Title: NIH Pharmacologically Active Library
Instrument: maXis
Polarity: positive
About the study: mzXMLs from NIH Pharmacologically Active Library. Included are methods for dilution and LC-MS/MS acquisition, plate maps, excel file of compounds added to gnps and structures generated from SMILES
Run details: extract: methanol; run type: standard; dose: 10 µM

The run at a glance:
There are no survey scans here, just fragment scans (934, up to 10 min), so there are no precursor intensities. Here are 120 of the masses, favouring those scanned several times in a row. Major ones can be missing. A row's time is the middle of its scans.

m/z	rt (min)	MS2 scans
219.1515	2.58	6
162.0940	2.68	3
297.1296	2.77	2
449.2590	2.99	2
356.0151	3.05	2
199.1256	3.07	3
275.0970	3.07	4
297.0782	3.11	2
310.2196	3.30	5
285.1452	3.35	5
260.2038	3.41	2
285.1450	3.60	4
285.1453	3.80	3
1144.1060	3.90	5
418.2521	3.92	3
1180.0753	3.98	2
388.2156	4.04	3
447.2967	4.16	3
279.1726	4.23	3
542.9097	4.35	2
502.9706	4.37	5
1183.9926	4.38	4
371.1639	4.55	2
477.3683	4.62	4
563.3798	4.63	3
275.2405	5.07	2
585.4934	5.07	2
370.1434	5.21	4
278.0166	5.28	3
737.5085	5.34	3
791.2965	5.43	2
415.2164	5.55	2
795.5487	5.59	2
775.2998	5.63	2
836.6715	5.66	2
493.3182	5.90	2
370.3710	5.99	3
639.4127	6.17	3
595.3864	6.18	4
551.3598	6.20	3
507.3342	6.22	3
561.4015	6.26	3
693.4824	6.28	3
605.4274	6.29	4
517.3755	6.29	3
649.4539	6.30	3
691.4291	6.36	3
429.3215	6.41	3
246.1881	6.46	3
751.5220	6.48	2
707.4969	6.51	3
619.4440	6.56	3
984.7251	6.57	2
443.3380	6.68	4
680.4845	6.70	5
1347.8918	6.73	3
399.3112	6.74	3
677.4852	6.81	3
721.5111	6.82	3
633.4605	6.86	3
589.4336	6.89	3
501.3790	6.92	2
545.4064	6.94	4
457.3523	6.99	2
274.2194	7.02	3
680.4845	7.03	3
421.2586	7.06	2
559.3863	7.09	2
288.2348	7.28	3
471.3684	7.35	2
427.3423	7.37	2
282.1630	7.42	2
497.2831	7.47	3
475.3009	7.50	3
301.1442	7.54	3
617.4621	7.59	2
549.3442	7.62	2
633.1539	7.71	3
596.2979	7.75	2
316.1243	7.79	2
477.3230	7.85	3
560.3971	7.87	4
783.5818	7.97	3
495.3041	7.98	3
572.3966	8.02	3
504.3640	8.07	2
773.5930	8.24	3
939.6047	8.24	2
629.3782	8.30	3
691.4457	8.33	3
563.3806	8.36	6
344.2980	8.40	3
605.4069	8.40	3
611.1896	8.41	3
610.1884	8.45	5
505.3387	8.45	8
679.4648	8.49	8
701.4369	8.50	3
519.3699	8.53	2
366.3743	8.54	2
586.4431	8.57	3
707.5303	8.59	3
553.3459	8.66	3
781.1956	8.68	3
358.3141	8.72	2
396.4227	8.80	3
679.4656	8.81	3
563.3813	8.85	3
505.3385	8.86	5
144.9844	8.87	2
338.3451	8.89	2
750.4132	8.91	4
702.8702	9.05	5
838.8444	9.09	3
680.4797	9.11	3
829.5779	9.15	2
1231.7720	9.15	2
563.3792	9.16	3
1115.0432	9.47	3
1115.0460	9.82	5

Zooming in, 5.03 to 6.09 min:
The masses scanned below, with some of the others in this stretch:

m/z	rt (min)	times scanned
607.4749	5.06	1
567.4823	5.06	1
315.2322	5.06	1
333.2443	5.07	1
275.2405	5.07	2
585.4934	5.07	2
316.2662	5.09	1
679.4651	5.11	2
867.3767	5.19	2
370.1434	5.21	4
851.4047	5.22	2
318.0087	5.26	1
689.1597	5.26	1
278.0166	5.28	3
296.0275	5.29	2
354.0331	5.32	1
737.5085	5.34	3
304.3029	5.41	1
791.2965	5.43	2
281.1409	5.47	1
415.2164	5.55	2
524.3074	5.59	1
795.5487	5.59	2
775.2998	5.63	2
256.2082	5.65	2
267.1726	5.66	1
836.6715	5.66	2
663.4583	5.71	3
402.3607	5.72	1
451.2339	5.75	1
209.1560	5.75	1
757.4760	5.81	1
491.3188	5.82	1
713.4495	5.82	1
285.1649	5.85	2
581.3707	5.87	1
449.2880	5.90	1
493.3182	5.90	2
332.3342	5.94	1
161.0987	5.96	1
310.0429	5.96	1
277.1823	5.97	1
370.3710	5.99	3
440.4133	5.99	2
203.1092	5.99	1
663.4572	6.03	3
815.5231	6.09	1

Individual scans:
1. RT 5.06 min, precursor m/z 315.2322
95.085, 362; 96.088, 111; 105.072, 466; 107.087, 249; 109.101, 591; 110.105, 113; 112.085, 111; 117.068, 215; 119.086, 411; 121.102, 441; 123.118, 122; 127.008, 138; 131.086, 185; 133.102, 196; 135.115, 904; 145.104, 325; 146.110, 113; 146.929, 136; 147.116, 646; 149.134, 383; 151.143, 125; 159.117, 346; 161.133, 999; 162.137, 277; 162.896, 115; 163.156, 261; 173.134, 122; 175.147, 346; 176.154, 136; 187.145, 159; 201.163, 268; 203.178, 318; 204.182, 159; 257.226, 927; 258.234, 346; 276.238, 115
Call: Composition C21H31O2+; not identified further. Confidence 1.00.
Annotated peaks: 257.226 C19H29+ (C2H2O2 lost) | 203.178 C15H23+ | 201.163 C15H21+ | 175.147 C13H19+ | 161.133 C12H17+ | 159.117 C12H15+ | 149.134 C11H17+ | 147.116 C11H15+ | 135.115 C10H15+ | 133.102 C10H13+ | 131.086 C10H11+ | 123.118 C9H15+ | 121.102 C9H13+ | 119.086 C9H11+ | 117.068 C9H9+ | 109.101 C8H13+ | 95.085 C7H11+

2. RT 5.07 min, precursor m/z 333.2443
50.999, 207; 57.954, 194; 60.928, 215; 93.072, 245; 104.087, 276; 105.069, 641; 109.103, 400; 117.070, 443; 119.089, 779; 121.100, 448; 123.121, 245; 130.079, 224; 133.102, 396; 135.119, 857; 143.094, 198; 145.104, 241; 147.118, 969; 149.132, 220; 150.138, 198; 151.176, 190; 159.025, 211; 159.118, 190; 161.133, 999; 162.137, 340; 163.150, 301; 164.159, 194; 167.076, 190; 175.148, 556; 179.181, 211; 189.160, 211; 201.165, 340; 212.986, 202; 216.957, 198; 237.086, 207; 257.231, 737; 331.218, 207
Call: Composition C21H33O3+; not identified further. Some main peaks are unassigned, so the spectrum may be mixed.

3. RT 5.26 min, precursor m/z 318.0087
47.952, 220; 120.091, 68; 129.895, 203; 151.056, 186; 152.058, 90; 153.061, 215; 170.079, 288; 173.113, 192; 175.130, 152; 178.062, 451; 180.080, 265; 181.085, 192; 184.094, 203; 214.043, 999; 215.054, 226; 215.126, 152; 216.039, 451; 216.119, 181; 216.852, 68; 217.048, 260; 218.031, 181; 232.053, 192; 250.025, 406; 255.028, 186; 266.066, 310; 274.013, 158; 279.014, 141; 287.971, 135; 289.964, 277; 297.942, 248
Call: Composition C14H11Cl2NNaO2+; not identified further. This ion alone may not settle the call. Some main peaks are unassigned, so the spectrum may be mixed.

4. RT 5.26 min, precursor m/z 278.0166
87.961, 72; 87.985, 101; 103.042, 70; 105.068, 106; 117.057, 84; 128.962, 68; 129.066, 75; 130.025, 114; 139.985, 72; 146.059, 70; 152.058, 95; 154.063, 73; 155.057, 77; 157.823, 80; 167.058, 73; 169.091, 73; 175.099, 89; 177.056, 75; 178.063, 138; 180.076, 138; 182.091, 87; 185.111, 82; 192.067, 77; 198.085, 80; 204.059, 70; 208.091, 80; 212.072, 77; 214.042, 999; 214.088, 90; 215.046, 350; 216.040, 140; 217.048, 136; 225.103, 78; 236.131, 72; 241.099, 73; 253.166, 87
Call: Best ion formula, uncertain: C14H10Cl2NO+. This ion alone may not settle the call. Confidence 0.81.
Annotated peaks: 214.042 C13H9ClN+ (CHClO lost) | 178.063 C13H8N+ (CH2Cl2O lost) | 146.059 C9H8NO+ | 105.068 C8H9+

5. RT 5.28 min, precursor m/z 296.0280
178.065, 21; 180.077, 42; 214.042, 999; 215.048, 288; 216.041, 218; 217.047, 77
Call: Likely Diclofenac, O=C(O)Cc1ccccc1Nc1c(Cl)cccc1Cl (C14H11Cl2NO2, [M+H]+). Confidence 0.89. Class: Benzene and substituted derivatives.
Chance of each structure for C14H11Cl2NO2 [M+H]+: Diclofenac, O=C(O)Cc1ccccc1Nc1c(Cl)cccc1Cl, p=89% | 2-[3-amino-2-(2,6-dichlorophenyl)phenyl]acetic acid, Nc1cccc(CC(=O)O)c1-c1c(Cl)cccc1Cl, p=5% | other, p=6%
Annotated peaks: 214.042 C13H9ClN+ (CH3ClO2 lost)

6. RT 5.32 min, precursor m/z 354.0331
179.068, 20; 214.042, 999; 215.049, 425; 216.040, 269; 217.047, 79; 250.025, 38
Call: Aceclofenac, O=C(O)COC(=O)Cc1ccccc1Nc1c(Cl)cccc1Cl; C16H13Cl2NO4, [M+H]+. No standard was run. Confidence 1.00. Class: Benzene and substituted derivatives.
Chance of each structure for C16H13Cl2NO4 [M+H]+: Aceclofenac, O=C(O)COC(=O)Cc1ccccc1Nc1c(Cl)cccc1Cl, p=100% | other, p=0%
Annotated peaks: 216.040 C9H11ClNO3+ | 214.042 C13H9ClN+

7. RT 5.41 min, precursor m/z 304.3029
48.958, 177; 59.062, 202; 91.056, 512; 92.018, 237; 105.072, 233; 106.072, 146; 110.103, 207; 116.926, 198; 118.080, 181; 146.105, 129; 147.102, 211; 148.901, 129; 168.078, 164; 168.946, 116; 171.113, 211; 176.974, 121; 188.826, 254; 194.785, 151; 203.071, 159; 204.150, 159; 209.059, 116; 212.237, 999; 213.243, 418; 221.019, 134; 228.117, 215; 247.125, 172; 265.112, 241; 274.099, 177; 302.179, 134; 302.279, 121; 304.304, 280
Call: Tentatively Benzododecinium, CCCCCCCCCCCC[N+](C)(C)Cc1ccccc1 or a related isomer (C21H38N, [M]+). Some main peaks are unassigned, so the spectrum may be mixed.

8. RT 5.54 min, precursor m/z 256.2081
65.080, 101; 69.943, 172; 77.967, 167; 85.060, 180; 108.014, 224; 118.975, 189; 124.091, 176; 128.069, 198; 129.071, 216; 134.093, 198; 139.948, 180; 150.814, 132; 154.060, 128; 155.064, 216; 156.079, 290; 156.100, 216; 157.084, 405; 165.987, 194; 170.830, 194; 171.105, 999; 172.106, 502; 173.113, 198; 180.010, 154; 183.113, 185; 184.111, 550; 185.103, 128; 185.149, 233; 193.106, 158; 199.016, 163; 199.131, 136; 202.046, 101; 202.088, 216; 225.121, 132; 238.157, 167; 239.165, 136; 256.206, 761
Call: Best ion formula, uncertain: C18H26N+. A better scan would help confirm this. Some main peaks are unassigned, so the spectrum may be mixed.

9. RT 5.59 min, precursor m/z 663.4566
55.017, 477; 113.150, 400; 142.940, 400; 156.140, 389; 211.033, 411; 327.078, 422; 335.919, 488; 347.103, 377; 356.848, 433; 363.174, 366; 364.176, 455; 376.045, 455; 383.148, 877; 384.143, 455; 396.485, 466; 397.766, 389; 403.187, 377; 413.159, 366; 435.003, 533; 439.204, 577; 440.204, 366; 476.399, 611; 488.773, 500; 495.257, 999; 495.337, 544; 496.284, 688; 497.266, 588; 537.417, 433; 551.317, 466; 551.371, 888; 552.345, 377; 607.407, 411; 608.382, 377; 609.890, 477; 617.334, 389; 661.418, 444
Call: Best ion formula, uncertain: C42H64O4P+. A better scan would help confirm this. Some main peaks are unassigned, so the spectrum may be mixed.

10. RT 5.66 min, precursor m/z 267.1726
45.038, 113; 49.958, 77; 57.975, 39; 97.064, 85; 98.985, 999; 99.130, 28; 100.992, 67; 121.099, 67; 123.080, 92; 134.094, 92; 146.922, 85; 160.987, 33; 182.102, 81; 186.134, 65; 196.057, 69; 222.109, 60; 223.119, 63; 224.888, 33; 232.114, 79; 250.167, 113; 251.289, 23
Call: Likely formula C12H27O4P ([M+H]+, ion C12H28O4P+). Confidence 0.80. Class: Organic phosphoric acids and derivatives. A better scan would help confirm this.
Annotated peaks: 123.080 C8H11O+ | 98.985 H4O4P+ | 97.064 C6H9O+

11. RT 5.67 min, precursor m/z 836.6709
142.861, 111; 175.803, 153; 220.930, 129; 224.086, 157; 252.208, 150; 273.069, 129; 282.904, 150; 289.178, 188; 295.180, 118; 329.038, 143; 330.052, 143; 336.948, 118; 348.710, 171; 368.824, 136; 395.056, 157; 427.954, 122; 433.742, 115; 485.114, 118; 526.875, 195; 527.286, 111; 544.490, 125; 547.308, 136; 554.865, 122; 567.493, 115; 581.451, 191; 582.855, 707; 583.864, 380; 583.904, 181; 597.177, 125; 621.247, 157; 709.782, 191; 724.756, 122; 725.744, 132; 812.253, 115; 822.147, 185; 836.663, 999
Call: Best ion formula, uncertain: C49H90NO9+. A better scan would help confirm this. Some main peaks are unassigned, so the spectrum may be mixed.

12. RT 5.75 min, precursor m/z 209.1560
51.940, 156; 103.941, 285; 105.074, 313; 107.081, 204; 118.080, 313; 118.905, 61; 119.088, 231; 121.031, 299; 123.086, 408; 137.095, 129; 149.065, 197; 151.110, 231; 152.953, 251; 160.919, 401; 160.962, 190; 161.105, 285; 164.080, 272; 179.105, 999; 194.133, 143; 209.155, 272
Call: Best ion formula, uncertain: C13H21O2+. A better scan would help confirm this. Some main peaks are unassigned, so the spectrum may be mixed.

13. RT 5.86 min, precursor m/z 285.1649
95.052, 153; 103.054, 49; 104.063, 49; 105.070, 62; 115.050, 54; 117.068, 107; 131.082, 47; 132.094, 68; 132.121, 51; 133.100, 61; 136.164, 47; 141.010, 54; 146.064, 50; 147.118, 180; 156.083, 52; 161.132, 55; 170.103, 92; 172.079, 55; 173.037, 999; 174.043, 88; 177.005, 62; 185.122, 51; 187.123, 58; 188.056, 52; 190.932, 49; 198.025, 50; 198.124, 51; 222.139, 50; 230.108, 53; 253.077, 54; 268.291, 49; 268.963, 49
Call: Likely formula C15H25O3P ([M+H]+, ion C15H26O3P+). Confidence 0.90. Class: Benzene and substituted derivatives. A better scan would help confirm this.
Annotated peaks: 173.037 C7H10O3P+ | 161.132 C12H17+ | 147.118 C11H15+ | 133.100 C10H13+ | 117.068 C9H9+ | 105.070 C8H9+ | 103.054 C8H7+

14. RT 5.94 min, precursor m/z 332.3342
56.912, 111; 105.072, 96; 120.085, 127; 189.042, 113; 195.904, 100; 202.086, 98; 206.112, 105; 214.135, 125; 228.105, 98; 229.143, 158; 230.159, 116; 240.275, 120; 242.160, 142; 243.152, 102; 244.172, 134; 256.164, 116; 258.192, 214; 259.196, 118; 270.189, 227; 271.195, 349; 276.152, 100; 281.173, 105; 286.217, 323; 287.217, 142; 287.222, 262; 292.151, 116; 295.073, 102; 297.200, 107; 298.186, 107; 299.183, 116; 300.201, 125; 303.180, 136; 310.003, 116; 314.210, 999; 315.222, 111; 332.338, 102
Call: Best ion formula, uncertain: C23H42N+. A better scan would help confirm this. Some main peaks are unassigned, so the spectrum may be mixed.

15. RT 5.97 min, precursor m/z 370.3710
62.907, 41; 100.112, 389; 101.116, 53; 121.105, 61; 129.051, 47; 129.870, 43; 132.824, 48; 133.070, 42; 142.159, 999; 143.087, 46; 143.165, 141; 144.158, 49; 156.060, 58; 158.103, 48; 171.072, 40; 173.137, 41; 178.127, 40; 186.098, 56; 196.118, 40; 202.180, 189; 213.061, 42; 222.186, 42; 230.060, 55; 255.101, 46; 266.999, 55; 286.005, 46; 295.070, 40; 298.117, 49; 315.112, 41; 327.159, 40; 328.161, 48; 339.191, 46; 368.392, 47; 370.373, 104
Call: Best ion formula, uncertain: C23H48NO2+. A better scan would help confirm this. Confidence 0.78.
Annotated peaks: 202.180 C11H24NO2+ | 142.159 C9H20N+ | 100.112 C6H14N+

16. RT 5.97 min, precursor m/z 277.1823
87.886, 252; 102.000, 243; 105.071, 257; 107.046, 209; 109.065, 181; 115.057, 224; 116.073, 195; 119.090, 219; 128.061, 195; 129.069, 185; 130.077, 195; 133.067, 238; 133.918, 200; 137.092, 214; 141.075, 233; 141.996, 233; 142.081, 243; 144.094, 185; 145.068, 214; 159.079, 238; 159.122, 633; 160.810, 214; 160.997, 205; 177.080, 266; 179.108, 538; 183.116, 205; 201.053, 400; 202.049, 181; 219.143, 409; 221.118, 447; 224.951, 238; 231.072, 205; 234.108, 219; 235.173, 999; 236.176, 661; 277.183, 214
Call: Best ion formula, uncertain: C17H25O3+. A better scan would help confirm this. Some main peaks are unassigned, so the spectrum may be mixed.

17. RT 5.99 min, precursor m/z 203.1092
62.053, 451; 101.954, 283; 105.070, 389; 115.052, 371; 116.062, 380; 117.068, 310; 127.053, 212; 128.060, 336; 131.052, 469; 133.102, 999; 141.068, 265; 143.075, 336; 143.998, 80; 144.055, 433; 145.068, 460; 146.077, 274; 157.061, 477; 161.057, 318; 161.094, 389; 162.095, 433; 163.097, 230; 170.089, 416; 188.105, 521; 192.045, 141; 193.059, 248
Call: Composition C13H15O2+; not identified further. A better scan would help confirm this.

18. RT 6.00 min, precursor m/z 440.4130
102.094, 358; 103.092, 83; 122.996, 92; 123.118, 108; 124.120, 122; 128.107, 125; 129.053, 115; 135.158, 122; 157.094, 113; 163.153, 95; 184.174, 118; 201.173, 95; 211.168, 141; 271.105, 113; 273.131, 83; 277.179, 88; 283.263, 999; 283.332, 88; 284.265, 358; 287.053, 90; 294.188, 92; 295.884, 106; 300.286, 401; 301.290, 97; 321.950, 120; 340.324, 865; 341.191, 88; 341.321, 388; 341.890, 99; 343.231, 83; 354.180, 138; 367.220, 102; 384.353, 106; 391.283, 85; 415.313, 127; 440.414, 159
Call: Likely formula C27H53NO3 ([M+H]+, ion C27H54NO3+). A better scan would help confirm this. Confidence 0.82.
Chance of each structure for C27H53NO3 [M+H]+: CCCCCCCCCCCCCCCC(=O)OCCN1C(C)(C)CC(O)CC1(C)C (in silico), p=18% | other, p=82%
Annotated peaks: 440.414 C27H54NO3+ (precursor) | 341.321 C25H41+ | 340.324 C21H42NO2+ | 300.286 C18H38NO2+ | 283.332 C20H43+ | 283.263 C18H35O2+ | 211.168 C13H23O2+ | 129.053 C6H9O3+ | 128.107 C7H14NO+ | 123.118 C9H15+

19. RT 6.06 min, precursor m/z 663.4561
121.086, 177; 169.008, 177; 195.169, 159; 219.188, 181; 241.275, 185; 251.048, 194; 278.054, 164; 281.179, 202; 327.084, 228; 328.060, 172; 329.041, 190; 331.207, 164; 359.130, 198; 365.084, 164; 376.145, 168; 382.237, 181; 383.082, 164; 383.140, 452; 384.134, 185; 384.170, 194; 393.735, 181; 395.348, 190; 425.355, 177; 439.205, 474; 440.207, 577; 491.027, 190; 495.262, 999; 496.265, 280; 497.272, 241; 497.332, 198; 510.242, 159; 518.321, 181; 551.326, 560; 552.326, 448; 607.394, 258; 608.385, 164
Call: Tentatively Tris(2,4-di-tert-butylphenyl)phosphate, CC(C)(C)c1ccc(OP(=O)(Oc2ccc(C(C)(C)C)cc2C(C)(C)C)Oc2ccc(C(C)(C)C)cc2C(C)(C)C)c(C(C)(C)C)c1 or a related isomer (C42H63O4P, [M+H]+).

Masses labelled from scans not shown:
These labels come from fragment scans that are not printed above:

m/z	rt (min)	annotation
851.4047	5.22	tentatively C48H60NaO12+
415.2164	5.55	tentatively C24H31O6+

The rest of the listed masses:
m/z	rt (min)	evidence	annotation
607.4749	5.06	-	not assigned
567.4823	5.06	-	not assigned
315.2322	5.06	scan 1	C21H31O2+
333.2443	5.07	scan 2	probably C21H33O3+ (the spectrum may be mixed)
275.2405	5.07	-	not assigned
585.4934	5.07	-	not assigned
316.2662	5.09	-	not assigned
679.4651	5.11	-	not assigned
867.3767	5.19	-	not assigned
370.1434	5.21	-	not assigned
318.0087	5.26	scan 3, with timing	probably [M+Na]+ of the molecule that gives 296.0275 (likely Diclofenac)
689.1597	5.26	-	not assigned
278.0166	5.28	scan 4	tentatively C14H10Cl2NO+
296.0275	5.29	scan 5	likely Diclofenac, C14H11Cl2NO2 [M+H]+
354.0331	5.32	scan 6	Aceclofenac, C16H13Cl2NO4 [M+H]+
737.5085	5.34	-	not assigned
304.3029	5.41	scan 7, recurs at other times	tentatively Benzododecinium or an isomer, C21H38N [M]+ (the spectrum may be mixed), usually a lab contaminant (perhaps background, or a peak's tail)
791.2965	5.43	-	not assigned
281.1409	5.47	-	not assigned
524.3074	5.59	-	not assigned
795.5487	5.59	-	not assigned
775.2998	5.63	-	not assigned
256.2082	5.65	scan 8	tentatively C18H26N+ (the spectrum may be mixed)
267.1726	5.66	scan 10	probably C12H27O4P [M+H]+
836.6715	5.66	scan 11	tentatively C49H90NO9+ (the spectrum may be mixed)
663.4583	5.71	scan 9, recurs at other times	tentatively C42H64O4P+ (the spectrum may be mixed) (perhaps background, or a peak's tail)
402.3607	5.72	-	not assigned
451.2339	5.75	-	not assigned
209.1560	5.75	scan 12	tentatively C13H21O2+ (the spectrum may be mixed)
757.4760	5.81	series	probably a PEG-type polymer or detergent, in a series with steps of C2H4O
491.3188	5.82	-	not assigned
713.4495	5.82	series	probably a PEG-type polymer or detergent, in a series with steps of C2H4O
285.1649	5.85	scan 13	probably C15H25O3P [M+H]+
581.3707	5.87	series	probably a PEG-type polymer or detergent, in a series with steps of C2H4O
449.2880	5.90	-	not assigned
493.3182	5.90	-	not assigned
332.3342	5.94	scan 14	tentatively C23H42N+ (the spectrum may be mixed)
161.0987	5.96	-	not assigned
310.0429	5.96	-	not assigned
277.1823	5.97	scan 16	tentatively C17H25O3+ (the spectrum may be mixed)
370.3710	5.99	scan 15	tentatively C23H48NO2+
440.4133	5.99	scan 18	probably C27H53NO3 [M+H]+
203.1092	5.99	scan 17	probably C13H15O2+
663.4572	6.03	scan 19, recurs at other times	tentatively Tris(2,4-di-tert-butylphenyl)phosphate or an isomer, C42H63O4P [M+H]+, usually a lab contaminant (perhaps background, or a peak's tail)
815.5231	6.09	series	probably a PEG-type polymer or detergent, in a series with steps of C2H4O

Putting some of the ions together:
- At 5.29 min, 2 masses probably come from one molecule, likely Diclofenac (C14H11Cl2NO2): 296.0275 [M+H]+ and 318.0087 [M+Na]+.